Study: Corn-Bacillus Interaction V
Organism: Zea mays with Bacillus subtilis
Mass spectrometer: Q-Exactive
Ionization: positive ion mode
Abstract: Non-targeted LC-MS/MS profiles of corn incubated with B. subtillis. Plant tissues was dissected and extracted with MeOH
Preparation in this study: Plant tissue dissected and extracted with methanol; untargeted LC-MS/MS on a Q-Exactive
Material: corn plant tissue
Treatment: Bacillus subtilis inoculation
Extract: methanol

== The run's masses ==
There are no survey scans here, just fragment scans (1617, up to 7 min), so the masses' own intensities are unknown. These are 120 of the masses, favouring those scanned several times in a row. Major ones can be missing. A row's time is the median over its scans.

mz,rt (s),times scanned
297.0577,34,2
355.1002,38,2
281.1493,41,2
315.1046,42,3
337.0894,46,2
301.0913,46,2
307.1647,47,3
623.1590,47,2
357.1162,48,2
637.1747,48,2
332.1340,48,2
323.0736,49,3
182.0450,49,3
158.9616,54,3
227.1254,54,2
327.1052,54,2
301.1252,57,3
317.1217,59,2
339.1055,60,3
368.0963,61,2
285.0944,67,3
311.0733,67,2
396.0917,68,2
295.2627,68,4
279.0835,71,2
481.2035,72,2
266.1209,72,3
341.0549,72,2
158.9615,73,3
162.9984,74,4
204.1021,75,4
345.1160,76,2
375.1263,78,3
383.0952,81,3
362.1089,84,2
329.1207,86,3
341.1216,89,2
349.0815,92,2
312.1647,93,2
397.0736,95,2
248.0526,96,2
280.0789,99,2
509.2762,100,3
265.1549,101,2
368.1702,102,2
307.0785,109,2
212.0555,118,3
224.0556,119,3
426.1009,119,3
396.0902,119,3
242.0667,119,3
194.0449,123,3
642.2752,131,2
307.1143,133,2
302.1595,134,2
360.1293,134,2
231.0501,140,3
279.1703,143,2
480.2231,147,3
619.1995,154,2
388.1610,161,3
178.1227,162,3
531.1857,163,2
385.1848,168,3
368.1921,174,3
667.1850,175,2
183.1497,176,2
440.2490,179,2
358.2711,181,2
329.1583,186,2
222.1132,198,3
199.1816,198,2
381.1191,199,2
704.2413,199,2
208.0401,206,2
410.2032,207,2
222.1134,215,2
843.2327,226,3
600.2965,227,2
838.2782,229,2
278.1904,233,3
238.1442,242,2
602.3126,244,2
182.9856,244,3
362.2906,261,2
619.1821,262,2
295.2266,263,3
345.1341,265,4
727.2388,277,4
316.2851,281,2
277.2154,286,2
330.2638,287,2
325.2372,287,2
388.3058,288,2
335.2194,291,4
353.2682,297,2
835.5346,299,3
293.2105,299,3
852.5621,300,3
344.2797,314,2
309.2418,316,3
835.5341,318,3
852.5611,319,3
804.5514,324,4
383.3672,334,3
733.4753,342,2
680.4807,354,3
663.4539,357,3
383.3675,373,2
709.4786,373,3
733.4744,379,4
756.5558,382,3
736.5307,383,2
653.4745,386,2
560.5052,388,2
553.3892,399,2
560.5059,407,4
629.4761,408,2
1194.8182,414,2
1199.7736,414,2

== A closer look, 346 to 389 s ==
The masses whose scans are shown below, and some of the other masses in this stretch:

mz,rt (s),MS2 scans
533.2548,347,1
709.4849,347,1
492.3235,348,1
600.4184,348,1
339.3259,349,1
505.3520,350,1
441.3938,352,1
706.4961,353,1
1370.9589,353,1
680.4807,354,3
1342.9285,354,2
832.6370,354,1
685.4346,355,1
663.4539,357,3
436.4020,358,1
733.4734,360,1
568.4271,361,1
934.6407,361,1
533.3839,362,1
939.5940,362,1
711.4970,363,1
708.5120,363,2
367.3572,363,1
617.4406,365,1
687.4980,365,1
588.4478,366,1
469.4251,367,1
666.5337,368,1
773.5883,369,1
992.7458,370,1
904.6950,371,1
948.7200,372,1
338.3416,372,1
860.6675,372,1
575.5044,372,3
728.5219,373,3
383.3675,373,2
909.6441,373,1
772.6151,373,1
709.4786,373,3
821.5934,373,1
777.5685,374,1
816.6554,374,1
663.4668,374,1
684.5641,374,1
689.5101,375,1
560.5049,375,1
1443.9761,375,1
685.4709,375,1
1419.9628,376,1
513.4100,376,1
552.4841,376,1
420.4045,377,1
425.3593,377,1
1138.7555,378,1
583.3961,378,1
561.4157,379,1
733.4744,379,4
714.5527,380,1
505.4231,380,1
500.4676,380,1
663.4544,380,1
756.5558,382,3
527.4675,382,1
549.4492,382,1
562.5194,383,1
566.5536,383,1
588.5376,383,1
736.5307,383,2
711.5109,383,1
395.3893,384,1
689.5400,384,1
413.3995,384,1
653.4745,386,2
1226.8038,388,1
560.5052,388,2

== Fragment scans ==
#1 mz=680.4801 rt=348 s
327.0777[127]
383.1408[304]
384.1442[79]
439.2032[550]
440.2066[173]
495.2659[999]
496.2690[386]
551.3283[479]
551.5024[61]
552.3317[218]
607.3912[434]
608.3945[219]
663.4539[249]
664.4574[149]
[M+NH4]+ of C42H63O4P, probably Tris(2,4-di-tert-butylphenyl)phosphate, CC(C)(C)c1ccc(OP(=O)(Oc2ccc(C(C)(C)C)cc2C(C)(C)C)Oc2ccc(C(C)(C)C)cc2C(C)(C)C)c(C(C)(C)C)c1. Class: Organic phosphoric acids and derivatives.
Structure candidates for C42H63O4P [M+NH4]+, most likely first:
  Tris(2,4-di-tert-butylphenyl)phosphate, CC(C)(C)c1ccc(OP(=O)(Oc2ccc(C(C)(C)C)cc2C(C)(C)C)Oc2ccc(C(C)(C)C)cc2C(C)(C)C)c(C(C)(C)C)c1 (85%)
  something else (15%)
Peak formulas, by exact mass:
  327.0777 C18H16O4P+
  383.1408 C22H24O4P+
  439.2032 C26H32O4P+
  495.2659 C30H40O4P+ (C12H27N lost)
  551.3283 C34H48O4P+ (C8H19N lost)
  607.3912 C38H56O4P+ (C4H11N lost)
  663.4539 C42H64O4P+ (NH3 lost)

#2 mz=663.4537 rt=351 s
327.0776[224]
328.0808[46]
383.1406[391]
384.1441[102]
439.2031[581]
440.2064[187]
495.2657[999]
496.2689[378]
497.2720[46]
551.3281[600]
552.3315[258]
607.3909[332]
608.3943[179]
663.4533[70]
Appears at about the same time as scan 1, and the two masses fit one molecule, C42H63O4P, as [M+NH4]+ there and [M+H]+ here. Neutral formula C42H63O4P ([M+H]+); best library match Tris(2,4-di-tert-butylphenyl)phosphate, SMILES CC(C)(C)c1ccc(OP(=O)(Oc2ccc(C(C)(C)C)cc2C(C)(C)C)Oc2ccc(C(C)(C)C)cc2C(C)(C)C)c(C(C)(C)C)c1. Belongs to Organic acids and derivatives > Organic phosphoric acids and derivatives.
Peak formulas, by exact mass:
  327.0776 C18H16O4P+
  383.1406 C22H24O4P+
  439.2031 C26H32O4P+
  495.2657 C30H40O4P+ (C12H24 lost)
  551.3281 C34H48O4P+ (C8H16 lost)
  607.3909 C38H56O4P+ (C4H8 lost)
  663.4533 precursor

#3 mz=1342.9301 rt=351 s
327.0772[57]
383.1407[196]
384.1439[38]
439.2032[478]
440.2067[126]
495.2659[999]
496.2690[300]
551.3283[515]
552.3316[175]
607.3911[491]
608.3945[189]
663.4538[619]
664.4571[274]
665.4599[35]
Appears at about the same time as scan 1, and together they fit one molecule, C42H63O4P, as [M+NH4]+ there and [2M+NH4]+ here. So this ion is probably C84H130NO8P2+.

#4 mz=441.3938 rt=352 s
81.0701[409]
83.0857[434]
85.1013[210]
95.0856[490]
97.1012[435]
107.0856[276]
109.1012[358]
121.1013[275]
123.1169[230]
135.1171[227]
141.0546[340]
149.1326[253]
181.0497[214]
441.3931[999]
Tentatively the lipid MG 24:1 (C27H52O4, [M+H]+).
Peak formulas, by exact mass:
  81.0701 C6H9+
  83.0857 C6H11+
  85.1013 C6H13+
  95.0856 C7H11+
  97.1012 C7H13+
  107.0856 C8H11+
  109.1012 C8H13+
  121.1013 C9H13+
  123.1169 C9H15+
  135.1171 C10H15+
  141.0546 C7H9O3+
  149.1326 C11H17+
  441.3931 precursor

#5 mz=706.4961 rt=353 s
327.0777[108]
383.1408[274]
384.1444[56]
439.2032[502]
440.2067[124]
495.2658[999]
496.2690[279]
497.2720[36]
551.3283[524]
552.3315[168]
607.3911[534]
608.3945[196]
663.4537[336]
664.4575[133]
Candidate ion formulas, none certain: C37H74NO7P2+ 0.10. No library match.

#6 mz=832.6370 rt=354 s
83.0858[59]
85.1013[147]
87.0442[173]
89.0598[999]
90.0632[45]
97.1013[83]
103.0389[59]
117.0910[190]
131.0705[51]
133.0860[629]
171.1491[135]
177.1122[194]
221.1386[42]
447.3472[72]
Likely formula C42H86O14 ([M+NH4]+, ion C42H90NO14+). Class: Organooxygen compounds.
Peak formulas, by exact mass:
  83.0858 C6H11+
  85.1013 C6H13+
  87.0442 C4H7O2+
  89.0598 C4H9O2+
  97.1013 C7H13+
  103.0389 C4H7O3+
  117.0910 C6H13O2+
  131.0705 C6H11O3+
  133.0860 C6H13O3+
  177.1122 C8H17O4+
  221.1386 C10H21O5+
  447.3472 C28H47O4+

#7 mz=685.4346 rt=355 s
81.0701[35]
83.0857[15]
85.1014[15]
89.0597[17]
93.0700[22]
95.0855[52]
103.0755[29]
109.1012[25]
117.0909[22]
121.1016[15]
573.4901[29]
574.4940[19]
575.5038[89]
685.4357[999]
Appears at about the same time as scan 1, and the two masses fit one molecule, C42H63O4P, as [M+NH4]+ there and [M+Na]+ here. That would make the ion C42H63NaO4P+.

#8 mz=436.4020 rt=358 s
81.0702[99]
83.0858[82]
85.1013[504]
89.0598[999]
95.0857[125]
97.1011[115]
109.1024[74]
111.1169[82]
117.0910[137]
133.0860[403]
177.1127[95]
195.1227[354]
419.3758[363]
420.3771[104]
Likely formula C24H50O5 ([M+NH4]+, ion C24H54NO5+).
Structure candidates for C24H50O5 [M+NH4]+, most likely first:
  2-[2-[2-(2-hexadecoxyethoxy)ethoxy]ethoxy]ethanol, CCCCCCCCCCCCCCCCOCCOCCOCCOCCO (50%)
  something else (50%)
Peak formulas, by exact mass:
  81.0702 C6H9+
  83.0858 C6H11+
  85.1013 C6H13+
  95.0857 C7H11+
  97.1011 C7H13+
  111.1169 C8H15+
  117.0910 C6H13O2+
  195.1227 C8H19O5+

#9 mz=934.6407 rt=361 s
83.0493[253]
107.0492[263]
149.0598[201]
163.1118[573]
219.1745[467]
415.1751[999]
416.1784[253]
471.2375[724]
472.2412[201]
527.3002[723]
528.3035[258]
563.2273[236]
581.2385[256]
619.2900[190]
[M+NH4]+ of C56H84O10, probably CC(C)(C)c1cc(CCC(=O)OCC(CO)(COC(=O)CCc2cc(C(C)(C)C)c(O)c(C(C)(C)C)c2)COC(=O)CCc2cc(C(C)(C)C)c(O)c(C(C)(C)C)c2)cc(C(C)(C)C)c1O.
Structure candidates for C56H84O10 [M+NH4]+, most likely first:
  CC(C)(C)c1cc(CCC(=O)OCC(CO)(COC(=O)CCc2cc(C(C)(C)C)c(O)c(C(C)(C)C)c2)COC(=O)CCc2cc(C(C)(C)C)c(O)c(C(C)(C)C)c2)cc(C(C)(C)C)c1O (75%)
  something else (25%)
Peak formulas, by exact mass:
  83.0493 C5H7O+
  107.0492 C7H7O+ hydroxybenzyl
  149.0598 C9H9O2+
  163.1118 C11H15O+
  219.1745 C15H23O+ from *Cc1cc(C(C)(C)C)c(O)c(C(C)(C)C)c1
  415.1751 C23H27O7+
  471.2375 C27H35O7+
  527.3002 C31H43O7+
  581.2385 C32H37O10+

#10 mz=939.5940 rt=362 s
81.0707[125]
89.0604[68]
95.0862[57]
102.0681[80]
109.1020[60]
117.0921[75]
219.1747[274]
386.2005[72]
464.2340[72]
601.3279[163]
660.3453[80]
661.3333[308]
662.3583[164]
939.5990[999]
Elutes with scan 9, and the two masses fit one molecule, C56H84O10, as [M+NH4]+ there and [M+Na]+ here. Going by this scan only: Tentatively the lipid PI 42:6 (C51H87O13P, [M+H]+). A better scan would help confirm this.
Peak formulas, by exact mass:
  81.0707 C6H9+
  95.0862 C7H11+
  109.1020 C8H13+
  219.1747 C15H23O+
  386.2005 C23H31O3P+•
  661.3333 C32H54O12P+
  662.3583 C36H55O9P+•
  939.5990 precursor

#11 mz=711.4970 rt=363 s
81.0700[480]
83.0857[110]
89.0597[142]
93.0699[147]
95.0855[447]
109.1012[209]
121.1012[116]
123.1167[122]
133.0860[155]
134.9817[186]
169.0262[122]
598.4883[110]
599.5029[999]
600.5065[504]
[M+H]+ of C40H71O8P; probably CCCCCC=CCC=CCCCCCCCC(=O)OCC(COP(=O)(O)OC)OC(=O)CCCCCCCC=CCC=CCCCCC or a near isomer.
Structure candidates for C40H71O8P [M+H]+, most likely first:
  CCCCCC=CCC=CCCCCCCCC(=O)OCC(COP(=O)(O)OC)OC(=O)CCCCCCCC=CCC=CCCCCC (22%)
  something else (78%)
Peak formulas, by exact mass:
  81.0700 C6H9+
  83.0857 C6H11+
  93.0699 C7H9+
  95.0855 C7H11+
  109.1012 C8H13+
  121.1012 C9H13+
  123.1167 C9H15+
  169.0262 C4H10O5P+
  599.5029 C39H67O4+ (CH5O4P lost)

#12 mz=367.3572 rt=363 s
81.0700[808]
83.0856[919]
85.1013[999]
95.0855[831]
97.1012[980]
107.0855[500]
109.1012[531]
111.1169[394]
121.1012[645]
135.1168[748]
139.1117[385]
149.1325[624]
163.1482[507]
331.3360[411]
Tentatively the lipid FA 24:1 (C24H46O2, [M+H]+).
Peak formulas, by exact mass:
  81.0700 C6H9+
  83.0856 C6H11+
  85.1013 C6H13+
  95.0855 C7H11+
  97.1012 C7H13+
  107.0855 C8H11+
  109.1012 C8H13+
  111.1169 C8H15+
  121.1012 C9H13+
  135.1168 C10H15+
  139.1117 C9H15O+
  149.1325 C11H17+
  163.1482 C12H19+
  331.3360 C24H43+ (2 H2O lost)

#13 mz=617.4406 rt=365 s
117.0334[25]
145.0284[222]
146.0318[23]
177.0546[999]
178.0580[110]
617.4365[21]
Tentatively COc1cc(C=CC(=O)OCC2COC(=O)CCCCCCCCCCCCCCCCCCCCCCCO2)ccc1O or a related isomer (C37H60O7, [M+H]+).
Structure candidates, most likely first:
  COc1cc(C=CC(=O)OCC2COC(=O)CCCCCCCCCCCCCCCCCCCCCCCO2)ccc1O as [M+H]+ (32%)
  COc1cc(C=CC(=O)OCCCCCCCCCCCCCCCCCCCCCCCC(=O)OCC(O)CO)ccc1O as [M+H-H2O]+ (9%)
  something else (59%)
Peak formulas, by exact mass:
  145.0284 C9H5O2+
  177.0546 C10H9O3+
  617.4365 precursor

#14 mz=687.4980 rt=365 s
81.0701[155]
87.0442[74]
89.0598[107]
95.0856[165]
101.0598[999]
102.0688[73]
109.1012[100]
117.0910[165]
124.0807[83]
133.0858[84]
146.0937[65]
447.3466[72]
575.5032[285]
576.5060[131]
Likely formula C38H71O8P ([M+H]+, ion C38H72O8P+). Class: Glycerophospholipids.
Structure candidates for C38H71O8P [M+H]+, most likely first:
  CCCCCC=CCC=CCCCCCCCC(=O)OC(COC(=O)CCCCCCCCCCCCCCC)COP(=O)(O)OC (21%)
  CCCCCCCC=CCCCCCCCC(=O)OCC(COP(=O)(O)OC)OC(=O)CCCCCCCC=CCCCCCCC (5%)
  something else (74%)
Peak formulas, by exact mass:
  81.0701 C6H9+
  87.0442 C4H7O2+
  95.0856 C7H11+
  101.0598 C5H9O2+
  109.1012 C8H13+
  117.0910 C6H13O2+
  447.3466 C28H47O4+
  575.5032 C37H67O4+ (CH5O4P lost)

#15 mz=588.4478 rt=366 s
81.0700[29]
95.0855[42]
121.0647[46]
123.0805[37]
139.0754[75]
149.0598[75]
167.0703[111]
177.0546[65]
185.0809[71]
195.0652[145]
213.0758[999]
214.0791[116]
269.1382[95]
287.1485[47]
Likely formula C32H58O8 ([M+NH4]+, ion C32H62NO8+). Class: Carboxylic acids and derivatives.
Structure candidates for C32H58O8 [M+NH4]+, most likely first:
  tris(2-ethylhexyl) 2-acetyloxypropane-1,2,3-tricarboxylate, CCCCC(CC)COC(=O)CC(CC(=O)OCC(CC)CCCC)(OC(C)=O)C(=O)OCC(CC)CCCC (27%)
  something else (73%)
Peak formulas, by exact mass:
  95.0855 C7H11+
  121.0647 C8H9O+
  139.0754 C8H11O2+
  149.0598 C9H9O2+
  167.0703 C9H11O3+
  177.0546 C10H9O3+
  185.0809 C9H13O4+
  195.0652 C10H11O4+
  213.0758 C10H13O5+
  269.1382 C14H21O5+
  287.1485 C14H23O6+

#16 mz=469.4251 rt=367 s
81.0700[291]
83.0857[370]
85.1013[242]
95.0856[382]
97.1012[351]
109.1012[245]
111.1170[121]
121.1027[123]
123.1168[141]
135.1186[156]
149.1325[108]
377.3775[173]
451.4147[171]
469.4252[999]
Tentatively the lipid MG 26:1 (C29H56O4, [M+H]+).
Peak formulas, by exact mass:
  81.0700 C6H9+
  83.0857 C6H11+
  85.1013 C6H13+
  95.0856 C7H11+
  97.1012 C7H13+
  109.1012 C8H13+
  111.1170 C8H15+
  123.1168 C9H15+
  149.1325 C11H17+
  377.3775 C26H49O+ (C3H8O3 lost)
  451.4147 C29H55O3+ (H2O lost)
  469.4252 precursor

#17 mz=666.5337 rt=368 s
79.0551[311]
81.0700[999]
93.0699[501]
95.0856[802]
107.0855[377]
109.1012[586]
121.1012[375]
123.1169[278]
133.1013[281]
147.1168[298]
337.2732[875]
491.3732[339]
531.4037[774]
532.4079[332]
By mass alone: 147.1168 C11H15+, 133.1013 C10H13+, 123.1169 C9H15+, 121.1012 C9H13+, 109.1012 C8H13+, 107.0855 C8H11+, 95.0856 C7H11+, 93.0699 C7H9+, 81.0700 C6H9+. No formula scored well. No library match.

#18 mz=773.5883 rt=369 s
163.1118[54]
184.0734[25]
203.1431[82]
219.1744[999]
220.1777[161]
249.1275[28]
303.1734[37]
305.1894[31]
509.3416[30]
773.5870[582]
Ion formula probably C54H77O3+.
Peak formulas, by exact mass:
  163.1118 C11H15O+
  203.1431 C14H19O+
  219.1744 C15H23O+
  773.5870 precursor

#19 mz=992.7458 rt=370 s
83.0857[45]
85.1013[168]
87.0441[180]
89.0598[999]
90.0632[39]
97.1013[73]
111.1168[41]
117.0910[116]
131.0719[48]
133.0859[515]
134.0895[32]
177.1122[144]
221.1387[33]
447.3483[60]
Tentatively CCCCCCCCCCCCCCCCCCOCCOCCOCCOCCOCCOCCOCCOCCOCCOCCOCCOCCOCCOCCOCCOCCO or a related isomer (C50H102O17, [M+NH4]+).
Peak formulas, by exact mass:
  83.0857 C6H11+
  85.1013 C6H13+
  87.0441 C4H7O2+
  89.0598 C4H9O2+
  97.1013 C7H13+
  111.1168 C8H15+
  117.0910 C6H13O2+
  133.0859 C6H13O3+
  177.1122 C8H17O4+
  447.3483 C28H47O4+

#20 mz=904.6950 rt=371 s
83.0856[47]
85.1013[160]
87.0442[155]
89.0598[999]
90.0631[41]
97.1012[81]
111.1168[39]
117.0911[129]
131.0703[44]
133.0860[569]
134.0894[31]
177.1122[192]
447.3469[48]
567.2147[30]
Likely formula C46H94O15 ([M+NH4]+, ion C46H98NO15+). Class: Organooxygen compounds.
Structure candidates for C46H94O15 [M+NH4]+, most likely first:
  CCCCCCCCCCCCCCCCCCOCCOCCOCCOCCOCCOCCOCCOCCOCCOCCOCCOCCOCCOCCO (48%)
  something else (52%)
Peak formulas, by exact mass:
  83.0856 C6H11+
  85.1013 C6H13+
  87.0442 C4H7O2+
  89.0598 C4H9O2+
  97.1012 C7H13+
  117.0911 C6H13O2+
  131.0703 C6H11O3+
  133.0860 C6H13O3+
  177.1122 C8H17O4+
  447.3469 C28H47O4+

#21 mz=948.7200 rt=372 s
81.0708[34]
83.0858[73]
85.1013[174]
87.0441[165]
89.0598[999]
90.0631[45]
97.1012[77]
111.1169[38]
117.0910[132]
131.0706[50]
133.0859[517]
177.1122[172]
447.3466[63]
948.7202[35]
Likely formula C48H98O16 ([M+NH4]+, ion C48H102NO16+).
Structure candidates for C48H98O16 [M+NH4]+, most likely first:
  CCCCCCCCCCCCCCCCCCOCCOCCOCCOCCOCCOCCOCCOCCOCCOCCOCCOCCOCCOCCOCCO (48%)
  something else (52%)
Peak formulas, by exact mass:
  83.0858 C6H11+
  85.1013 C6H13+
  87.0441 C4H7O2+
  89.0598 C4H9O2+
  97.1012 C7H13+
  117.0910 C6H13O2+
  131.0706 C6H11O3+
  133.0859 C6H13O3+
  177.1122 C8H17O4+
  447.3466 C28H47O4+
  948.7202 precursor

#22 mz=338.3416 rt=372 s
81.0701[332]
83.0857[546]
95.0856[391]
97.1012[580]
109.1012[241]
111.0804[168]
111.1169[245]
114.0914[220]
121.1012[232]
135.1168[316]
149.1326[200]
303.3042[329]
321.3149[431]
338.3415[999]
Likely formula C22H43NO ([M+H]+, ion C22H44NO+). Class: Fatty Acyls.
Peak formulas, by exact mass:
  81.0701 C6H9+
  83.0857 C6H11+
  95.0856 C7H11+
  97.1012 C7H13+
  109.1012 C8H13+
  111.0804 C7H11O+
  111.1169 C8H15+
  114.0914 C6H12NO+
  121.1012 C9H13+
  135.1168 C10H15+
  149.1326 C11H17+
  303.3042 C22H39+ (H2O + NH3 lost)
  321.3149 C22H41O+ (NH3 lost)
  338.3415 precursor

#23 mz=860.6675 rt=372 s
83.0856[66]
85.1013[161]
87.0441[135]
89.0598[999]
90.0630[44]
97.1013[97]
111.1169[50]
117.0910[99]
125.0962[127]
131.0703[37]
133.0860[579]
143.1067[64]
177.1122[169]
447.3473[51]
Tentatively CCCCCCCCCCCCCCCCCCOCCOCCOCCOCCOCCOCCOCCOCCOCCOCCOCCOCCOCCO or a related isomer (C44H90O14, [M+NH4]+). Class: Organooxygen compounds.
Peak formulas, by exact mass:
  83.0856 C6H11+
  85.1013 C6H13+
  87.0441 C4H7O2+
  89.0598 C4H9O2+
  97.1013 C7H13+
  111.1169 C8H15+
  117.0910 C6H13O2+
  125.0962 C8H13O+
  133.0860 C6H13O3+
  143.1067 C8H15O2+
  177.1122 C8H17O4+
  447.3473 C28H47O4+

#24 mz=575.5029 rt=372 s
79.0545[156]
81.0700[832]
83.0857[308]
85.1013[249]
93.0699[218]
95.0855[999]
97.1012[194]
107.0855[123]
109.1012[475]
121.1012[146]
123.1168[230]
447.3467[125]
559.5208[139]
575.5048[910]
Ion formula probably C37H67O4+.
Peak formulas, by exact mass:
  79.0545 C6H7+
  81.0700 C6H9+
  83.0857 C6H11+
  85.1013 C6H13+
  93.0699 C7H9+
  95.0855 C7H11+
  97.1012 C7H13+
  107.0855 C8H11+
  109.1012 C8H13+
  121.1012 C9H13+
  123.1168 C9H15+
  447.3467 C28H47O4+ (C9H20 lost)
  575.5048 precursor

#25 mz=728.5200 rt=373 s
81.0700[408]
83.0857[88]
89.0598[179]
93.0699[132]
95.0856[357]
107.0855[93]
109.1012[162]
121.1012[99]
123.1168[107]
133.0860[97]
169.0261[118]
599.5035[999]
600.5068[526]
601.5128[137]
[M+NH4]+ of C40H71O8P; probably CCCCCC=CCC=CCCCCCCCC(=O)OCC(COP(=O)(O)OC)OC(=O)CCCCCCCC=CCC=CCCCCC or a near isomer.
Peak formulas, by exact mass:
  81.0700 C6H9+
  83.0857 C6H11+
  93.0699 C7H9+
  95.0856 C7H11+
  107.0855 C8H11+
  109.1012 C8H13+
  121.1012 C9H13+
  123.1168 C9H15+
  169.0261 C4H10O5P+
  599.5035 C39H67O4+

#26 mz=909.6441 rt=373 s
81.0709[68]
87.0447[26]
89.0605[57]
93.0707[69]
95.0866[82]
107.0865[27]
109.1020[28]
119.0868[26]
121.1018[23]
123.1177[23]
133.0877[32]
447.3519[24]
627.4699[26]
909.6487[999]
Likely formula C46H94O15 ([M+Na]+, ion C46H94NaO15+). This ion alone may not settle the call.
Peak formulas, by exact mass:
  81.0709 C6H9+
  87.0447 C4H7O2+
  89.0605 C4H9O2+
  93.0707 C7H9+
  107.0865 C8H11+
  109.1020 C8H13+
  121.1018 C9H13+
  123.1177 C9H15+
  627.4699 C32H67O11+
  909.6487 precursor

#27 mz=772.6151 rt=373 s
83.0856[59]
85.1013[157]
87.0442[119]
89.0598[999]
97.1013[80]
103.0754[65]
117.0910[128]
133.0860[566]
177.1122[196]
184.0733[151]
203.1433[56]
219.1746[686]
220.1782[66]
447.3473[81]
Tentatively CCCCCCCCCCCCCCCCCCOCCOCCOCCOCCOCCOCCOCCOCCOCCOCCOCCO or a related isomer (C40H82O12, [M+NH4]+). A better scan would help confirm this.
Peak formulas, by exact mass:
  83.0856 C6H11+
  85.1013 C6H13+
  87.0442 C4H7O2+
  89.0598 C4H9O2+
  97.1013 C7H13+
  103.0754 C5H11O2+
  117.0910 C6H13O2+
  133.0860 C6H13O3+
  177.1122 C8H17O4+
  203.1433 C14H19O+
  219.1746 C15H23O+

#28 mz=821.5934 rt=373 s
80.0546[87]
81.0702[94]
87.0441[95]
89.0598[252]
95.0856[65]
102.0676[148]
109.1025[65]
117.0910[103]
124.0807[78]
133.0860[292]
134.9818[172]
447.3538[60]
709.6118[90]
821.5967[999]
Likely formula C42H86O13 ([M+Na]+, ion C42H86NaO13+). This ion alone may not settle the call.
Peak formulas, by exact mass:
  81.0702 C6H9+
  87.0441 C4H7O2+
  89.0598 C4H9O2+
  95.0856 C7H11+
  117.0910 C6H13O2+
  133.0860 C6H13O3+
  821.5967 precursor

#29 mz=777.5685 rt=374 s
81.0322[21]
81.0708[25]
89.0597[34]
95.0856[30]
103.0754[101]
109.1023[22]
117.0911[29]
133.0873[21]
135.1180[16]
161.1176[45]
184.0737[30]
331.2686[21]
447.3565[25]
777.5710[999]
Comes out with scan 27, and together they fit one molecule, C40H82O12, as [M+NH4]+ there and [M+Na]+ here. So this ion is probably C40H82NaO12+.
Peak formulas, by exact mass:
  81.0708 C6H9+
  89.0597 C4H9O2+
  95.0856 C7H11+
  103.0754 C5H11O2+
  117.0911 C6H13O2+
  161.1176 C8H17O3+
  777.5710 precursor

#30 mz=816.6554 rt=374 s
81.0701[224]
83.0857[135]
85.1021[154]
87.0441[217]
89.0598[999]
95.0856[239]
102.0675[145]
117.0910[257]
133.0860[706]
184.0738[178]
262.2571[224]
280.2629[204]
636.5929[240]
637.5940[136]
Likely formula C46H89NO10 ([M+H]+, ion C46H90NO10+). A better scan would help confirm this.
Peak formulas, by exact mass:
  81.0701 C6H9+
  83.0857 C6H11+
  85.1021 C6H13+
  87.0441 C4H7O2+
  95.0856 C7H11+
  117.0910 C6H13O2+
  280.2629 C18H34NO+
  636.5929 C40H78NO4+ (C6H12O6 lost)
  637.5940 C44H77O2+

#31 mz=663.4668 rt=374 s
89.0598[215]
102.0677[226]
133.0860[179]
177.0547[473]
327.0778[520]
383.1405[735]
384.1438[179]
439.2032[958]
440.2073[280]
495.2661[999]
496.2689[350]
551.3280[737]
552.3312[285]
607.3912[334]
By mass alone: 133.0860 C6H13O3+, 89.0598 C4H9O2+. No formula scored well. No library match.

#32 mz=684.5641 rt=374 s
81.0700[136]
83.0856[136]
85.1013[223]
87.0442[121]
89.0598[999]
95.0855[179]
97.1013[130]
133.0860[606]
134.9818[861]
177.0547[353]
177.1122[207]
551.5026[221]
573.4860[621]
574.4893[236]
By mass alone: 133.0860 C6H13O3+, 97.1013 C7H13+, 95.0855 C7H11+, 89.0598 C4H9O2+, 87.0442 C4H7O2+, 85.1013 C6H13+, 83.0856 C6H11+, 81.0700 C6H9+. No formula scored well. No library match.

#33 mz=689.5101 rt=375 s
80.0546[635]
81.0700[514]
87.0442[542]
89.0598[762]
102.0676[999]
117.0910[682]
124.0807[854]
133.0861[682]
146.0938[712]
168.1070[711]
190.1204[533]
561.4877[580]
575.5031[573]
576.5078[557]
Ion formula probably C38H74O8P+. This ion alone may not settle the call.
Peak formulas, by exact mass:
  81.0700 C6H9+
  87.0442 C4H7O2+
  117.0910 C6H13O2+
  561.4877 C36H65O4+
  575.5031 C37H67O4+

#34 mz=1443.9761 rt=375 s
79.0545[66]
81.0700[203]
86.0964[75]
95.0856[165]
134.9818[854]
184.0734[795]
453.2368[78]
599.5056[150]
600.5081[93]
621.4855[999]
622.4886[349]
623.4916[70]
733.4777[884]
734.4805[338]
By mass alone: 95.0856 C7H11+, 86.0964 C5H12N+, 81.0700 C6H9+, 79.0545 C6H7+. No formula scored well. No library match.

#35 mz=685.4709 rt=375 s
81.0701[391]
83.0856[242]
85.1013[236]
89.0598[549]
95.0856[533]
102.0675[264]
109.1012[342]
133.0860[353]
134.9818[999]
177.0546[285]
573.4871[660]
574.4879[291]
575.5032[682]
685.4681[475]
By mass alone: 133.0860 C6H13O3+, 109.1012 C8H13+, 95.0856 C7H11+, 89.0598 C4H9O2+, 85.1013 C6H13+, 83.0856 C6H11+, 81.0701 C6H9+. No formula scored well. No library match.

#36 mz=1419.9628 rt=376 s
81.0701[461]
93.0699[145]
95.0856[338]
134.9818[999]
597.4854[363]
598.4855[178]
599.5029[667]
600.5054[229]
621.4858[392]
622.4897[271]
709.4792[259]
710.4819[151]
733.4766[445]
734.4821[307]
By mass alone: 95.0856 C7H11+, 93.0699 C7H9+, 81.0701 C6H9+. No formula scored well. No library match.

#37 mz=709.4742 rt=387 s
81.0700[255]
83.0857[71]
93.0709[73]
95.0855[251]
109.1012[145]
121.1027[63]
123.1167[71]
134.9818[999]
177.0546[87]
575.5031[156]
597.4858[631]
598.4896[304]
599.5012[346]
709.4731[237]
Likely formula C38H71O8P ([M+Na]+, ion C38H71NaO8P+). Class: Glycerophospholipids.
Structure candidates for C38H71O8P [M+Na]+, most likely first:
  CCCCCC=CCC=CCCCCCCCC(=O)OC(COC(=O)CCCCCCCCCCCCCCC)COP(=O)(O)OC (21%)
  CCCC=CCC=CCCCCCCCC(=O)OC(COC(=O)CCCCCCCCCCCCCCCCC)COP(=O)(O)OC (4%)
  CCCCCC=CCC=CCCCCCCCCCC(=O)OC(COC(=O)CCCCCCCCCCCCC)COP(=O)(O)OC (3%)
  CCCCCCC=CCC=CCCCCCCCC(=O)OC(COC(=O)CCCCCCCCCCCCCC)COP(=O)(O)OC (3%)
  something else (69%)
Peak formulas, by exact mass:
  81.0700 C6H9+
  83.0857 C6H11+
  93.0709 C7H9+
  95.0855 C7H11+
  109.1012 C8H13+
  123.1167 C9H15+
  134.9818 CH5NaO4P+
  177.0546 C10H9O3+
  599.5012 C37H68NaO4+ (CH3O4P lost)
  709.4731 precursor

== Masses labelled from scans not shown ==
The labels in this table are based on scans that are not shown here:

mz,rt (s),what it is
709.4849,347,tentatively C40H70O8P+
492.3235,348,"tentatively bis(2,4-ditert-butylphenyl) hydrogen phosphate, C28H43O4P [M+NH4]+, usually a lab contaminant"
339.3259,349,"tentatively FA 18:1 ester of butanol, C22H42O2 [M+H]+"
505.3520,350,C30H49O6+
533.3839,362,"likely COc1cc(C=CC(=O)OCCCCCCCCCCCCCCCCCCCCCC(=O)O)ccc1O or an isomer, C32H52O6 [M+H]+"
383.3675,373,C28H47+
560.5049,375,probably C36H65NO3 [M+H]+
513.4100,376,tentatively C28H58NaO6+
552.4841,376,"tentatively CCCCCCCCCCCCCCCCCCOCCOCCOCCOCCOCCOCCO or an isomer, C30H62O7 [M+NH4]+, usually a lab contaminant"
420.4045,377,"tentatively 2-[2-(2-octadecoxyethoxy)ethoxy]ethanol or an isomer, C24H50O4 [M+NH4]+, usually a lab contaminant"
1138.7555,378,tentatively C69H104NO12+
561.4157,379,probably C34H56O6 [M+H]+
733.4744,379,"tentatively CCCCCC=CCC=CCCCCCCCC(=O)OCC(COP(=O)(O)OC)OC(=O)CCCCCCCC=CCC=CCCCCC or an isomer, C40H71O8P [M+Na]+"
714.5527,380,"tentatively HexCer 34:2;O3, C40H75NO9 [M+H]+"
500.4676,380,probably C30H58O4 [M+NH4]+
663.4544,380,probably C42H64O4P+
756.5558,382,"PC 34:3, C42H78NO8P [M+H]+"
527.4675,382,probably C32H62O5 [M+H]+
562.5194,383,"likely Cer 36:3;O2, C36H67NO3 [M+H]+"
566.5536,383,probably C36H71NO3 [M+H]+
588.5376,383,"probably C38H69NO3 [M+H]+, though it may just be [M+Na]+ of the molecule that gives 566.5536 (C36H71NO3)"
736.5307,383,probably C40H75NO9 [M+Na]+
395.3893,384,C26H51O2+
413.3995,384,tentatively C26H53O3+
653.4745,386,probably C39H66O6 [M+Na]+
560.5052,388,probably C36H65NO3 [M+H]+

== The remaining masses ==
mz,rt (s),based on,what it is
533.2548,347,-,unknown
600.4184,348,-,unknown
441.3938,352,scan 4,"tentatively MG 24:1, C27H52O4 [M+H]+"
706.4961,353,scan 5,unknown
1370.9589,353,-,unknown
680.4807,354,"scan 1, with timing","probably [M+NH4]+ of the molecule that gives 663.4539 (putatively Tris(2,4-di-tert-butylphenyl)phosphate), usually a lab contaminant"
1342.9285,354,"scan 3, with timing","probably [2M+NH4]+ of the molecule that gives 663.4539 (putatively Tris(2,4-di-tert-butylphenyl)phosphate), usually a lab contaminant"
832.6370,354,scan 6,probably C42H86O14 [M+NH4]+
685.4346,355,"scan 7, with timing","probably [M+Na]+ of the molecule that gives 663.4539 (putatively Tris(2,4-di-tert-butylphenyl)phosphate), usually a lab contaminant"
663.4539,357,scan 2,"putatively Tris(2,4-di-tert-butylphenyl)phosphate, C42H63O4P [M+H]+, usually a lab contaminant"
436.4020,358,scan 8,probably C24H50O5 [M+NH4]+
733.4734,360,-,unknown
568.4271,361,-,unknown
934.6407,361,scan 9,"likely CC(C)(C)c1cc(CCC(=O)OCC(CO)(COC(=O)CCc2cc(C(C)(C)C)c(O)c(C(C)(C)C)c2)COC(=O)CCc2cc(C(C)(C)C)c(O)c(C(C)(C)C)c2)cc(C(C)(C)C)c1O, C56H84O10 [M+NH4]+, usually a lab contaminant"
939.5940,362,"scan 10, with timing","tentatively PI 42:6, C51H87O13P [M+H]+, though it may just be [M+Na]+ of the molecule that gives 934.6407 (C56H84O10), usually a lab contaminant"
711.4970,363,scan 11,"likely CCCCCC=CCC=CCCCCCCCC(=O)OCC(COP(=O)(O)OC)OC(=O)CCCCCCCC=CCC=CCCCCC or an isomer, C40H71O8P [M+H]+"
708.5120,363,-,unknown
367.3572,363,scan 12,"tentatively FA 24:1, C24H46O2 [M+H]+"
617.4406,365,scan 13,"tentatively COc1cc(C=CC(=O)OCC2COC(=O)CCCCCCCCCCCCCCCCCCCCCCCO2)ccc1O or an isomer, C37H60O7 [M+H]+"
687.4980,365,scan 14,probably C38H71O8P [M+H]+
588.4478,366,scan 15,probably C32H58O8 [M+NH4]+
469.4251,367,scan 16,"tentatively MG 26:1, C29H56O4 [M+H]+"
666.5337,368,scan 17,unknown
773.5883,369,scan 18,tentatively C54H77O3+
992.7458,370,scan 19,"tentatively CCCCCCCCCCCCCCCCCCOCCOCCOCCOCCOCCOCCOCCOCCOCCOCCOCCOCCOCCOCCOCCOCCO or an isomer, C50H102O17 [M+NH4]+, usually a lab contaminant"
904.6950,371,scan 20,probably C46H94O15 [M+NH4]+
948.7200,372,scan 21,probably C48H98O16 [M+NH4]+
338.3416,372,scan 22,probably C22H43NO [M+H]+
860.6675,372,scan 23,"tentatively CCCCCCCCCCCCCCCCCCOCCOCCOCCOCCOCCOCCOCCOCCOCCOCCOCCOCCOCCO or an isomer, C44H90O14 [M+NH4]+, usually a lab contaminant"
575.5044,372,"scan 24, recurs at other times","tentatively C37H67O4+ (perhaps background, or a peak's tail)"
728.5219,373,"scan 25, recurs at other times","likely CCCCCC=CCC=CCCCCCCCC(=O)OCC(COP(=O)(O)OC)OC(=O)CCCCCCCC=CCC=CCCCCC or an isomer, C40H71O8P [M+NH4]+ (perhaps background, or a peak's tail)"
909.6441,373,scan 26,probably C46H94O15 [M+Na]+
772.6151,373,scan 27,"tentatively CCCCCCCCCCCCCCCCCCOCCOCCOCCOCCOCCOCCOCCOCCOCCOCCOCCO or an isomer, C40H82O12 [M+NH4]+, usually a lab contaminant"
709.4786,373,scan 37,probably C38H71O8P [M+Na]+
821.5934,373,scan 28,probably C42H86O13 [M+Na]+
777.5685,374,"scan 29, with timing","probably [M+Na]+ of the molecule that gives 772.6151 (C40H82O12), usually a lab contaminant"
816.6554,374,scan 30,probably C46H89NO10 [M+H]+
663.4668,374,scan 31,unknown
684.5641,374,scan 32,unknown
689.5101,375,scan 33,tentatively C38H74O8P+
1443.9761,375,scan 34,unknown
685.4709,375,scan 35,unknown
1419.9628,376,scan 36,unknown
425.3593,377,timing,"probably [M+Na]+ of the molecule that gives 420.4045 (tentatively 2-[2-(2-octadecoxyethoxy)ethoxy]ethanol or an isomer), usually a lab contaminant"
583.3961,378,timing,probably [M+Na]+ of the molecule that gives 561.4157 (C34H56O6)
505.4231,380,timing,probably [M+Na]+ of the molecule that gives 500.4676 (C30H58O4)
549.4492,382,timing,probably [M+Na]+ of the molecule that gives 527.4675 (C32H62O5)
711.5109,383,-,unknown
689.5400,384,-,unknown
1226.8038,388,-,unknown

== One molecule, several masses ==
- At 357 s, 4 masses probably come from one molecule, putatively Tris(2,4-di-tert-butylphenyl)phosphate (C42H63O4P), usually a lab contaminant: 663.4539 [M+H]+, 685.4346 [M+Na]+, 680.4807 [M+NH4]+ and 1342.9285 [2M+NH4]+.
- At 373 s, 2 masses probably come from one molecule, tentatively CCCCCCCCCCCCCCCCCCOCCOCCOCCOCCOCCOCCOCCOCCOCCOCCOCCO or an isomer (C40H82O12), usually a lab contaminant: 772.6151 [M+NH4]+ and 777.5685 [M+Na]+.
- At 377 s, 2 masses probably come from one molecule, tentatively 2-[2-(2-octadecoxyethoxy)ethoxy]ethanol or an isomer (C24H50O4), usually a lab contaminant: 420.4045 [M+NH4]+ and 425.3593 [M+Na]+.
- At 379 s, 2 masses probably come from one molecule, C34H56O6: 561.4157 [M+H]+ and 583.3961 [M+Na]+.
- At 380 s, 2 masses probably come from one molecule, C30H58O4: 500.4676 [M+NH4]+ and 505.4231 [M+Na]+.
- At 382 s, 2 masses probably come from one molecule, C32H62O5: 527.4675 [M+H]+ and 549.4492 [M+Na]+.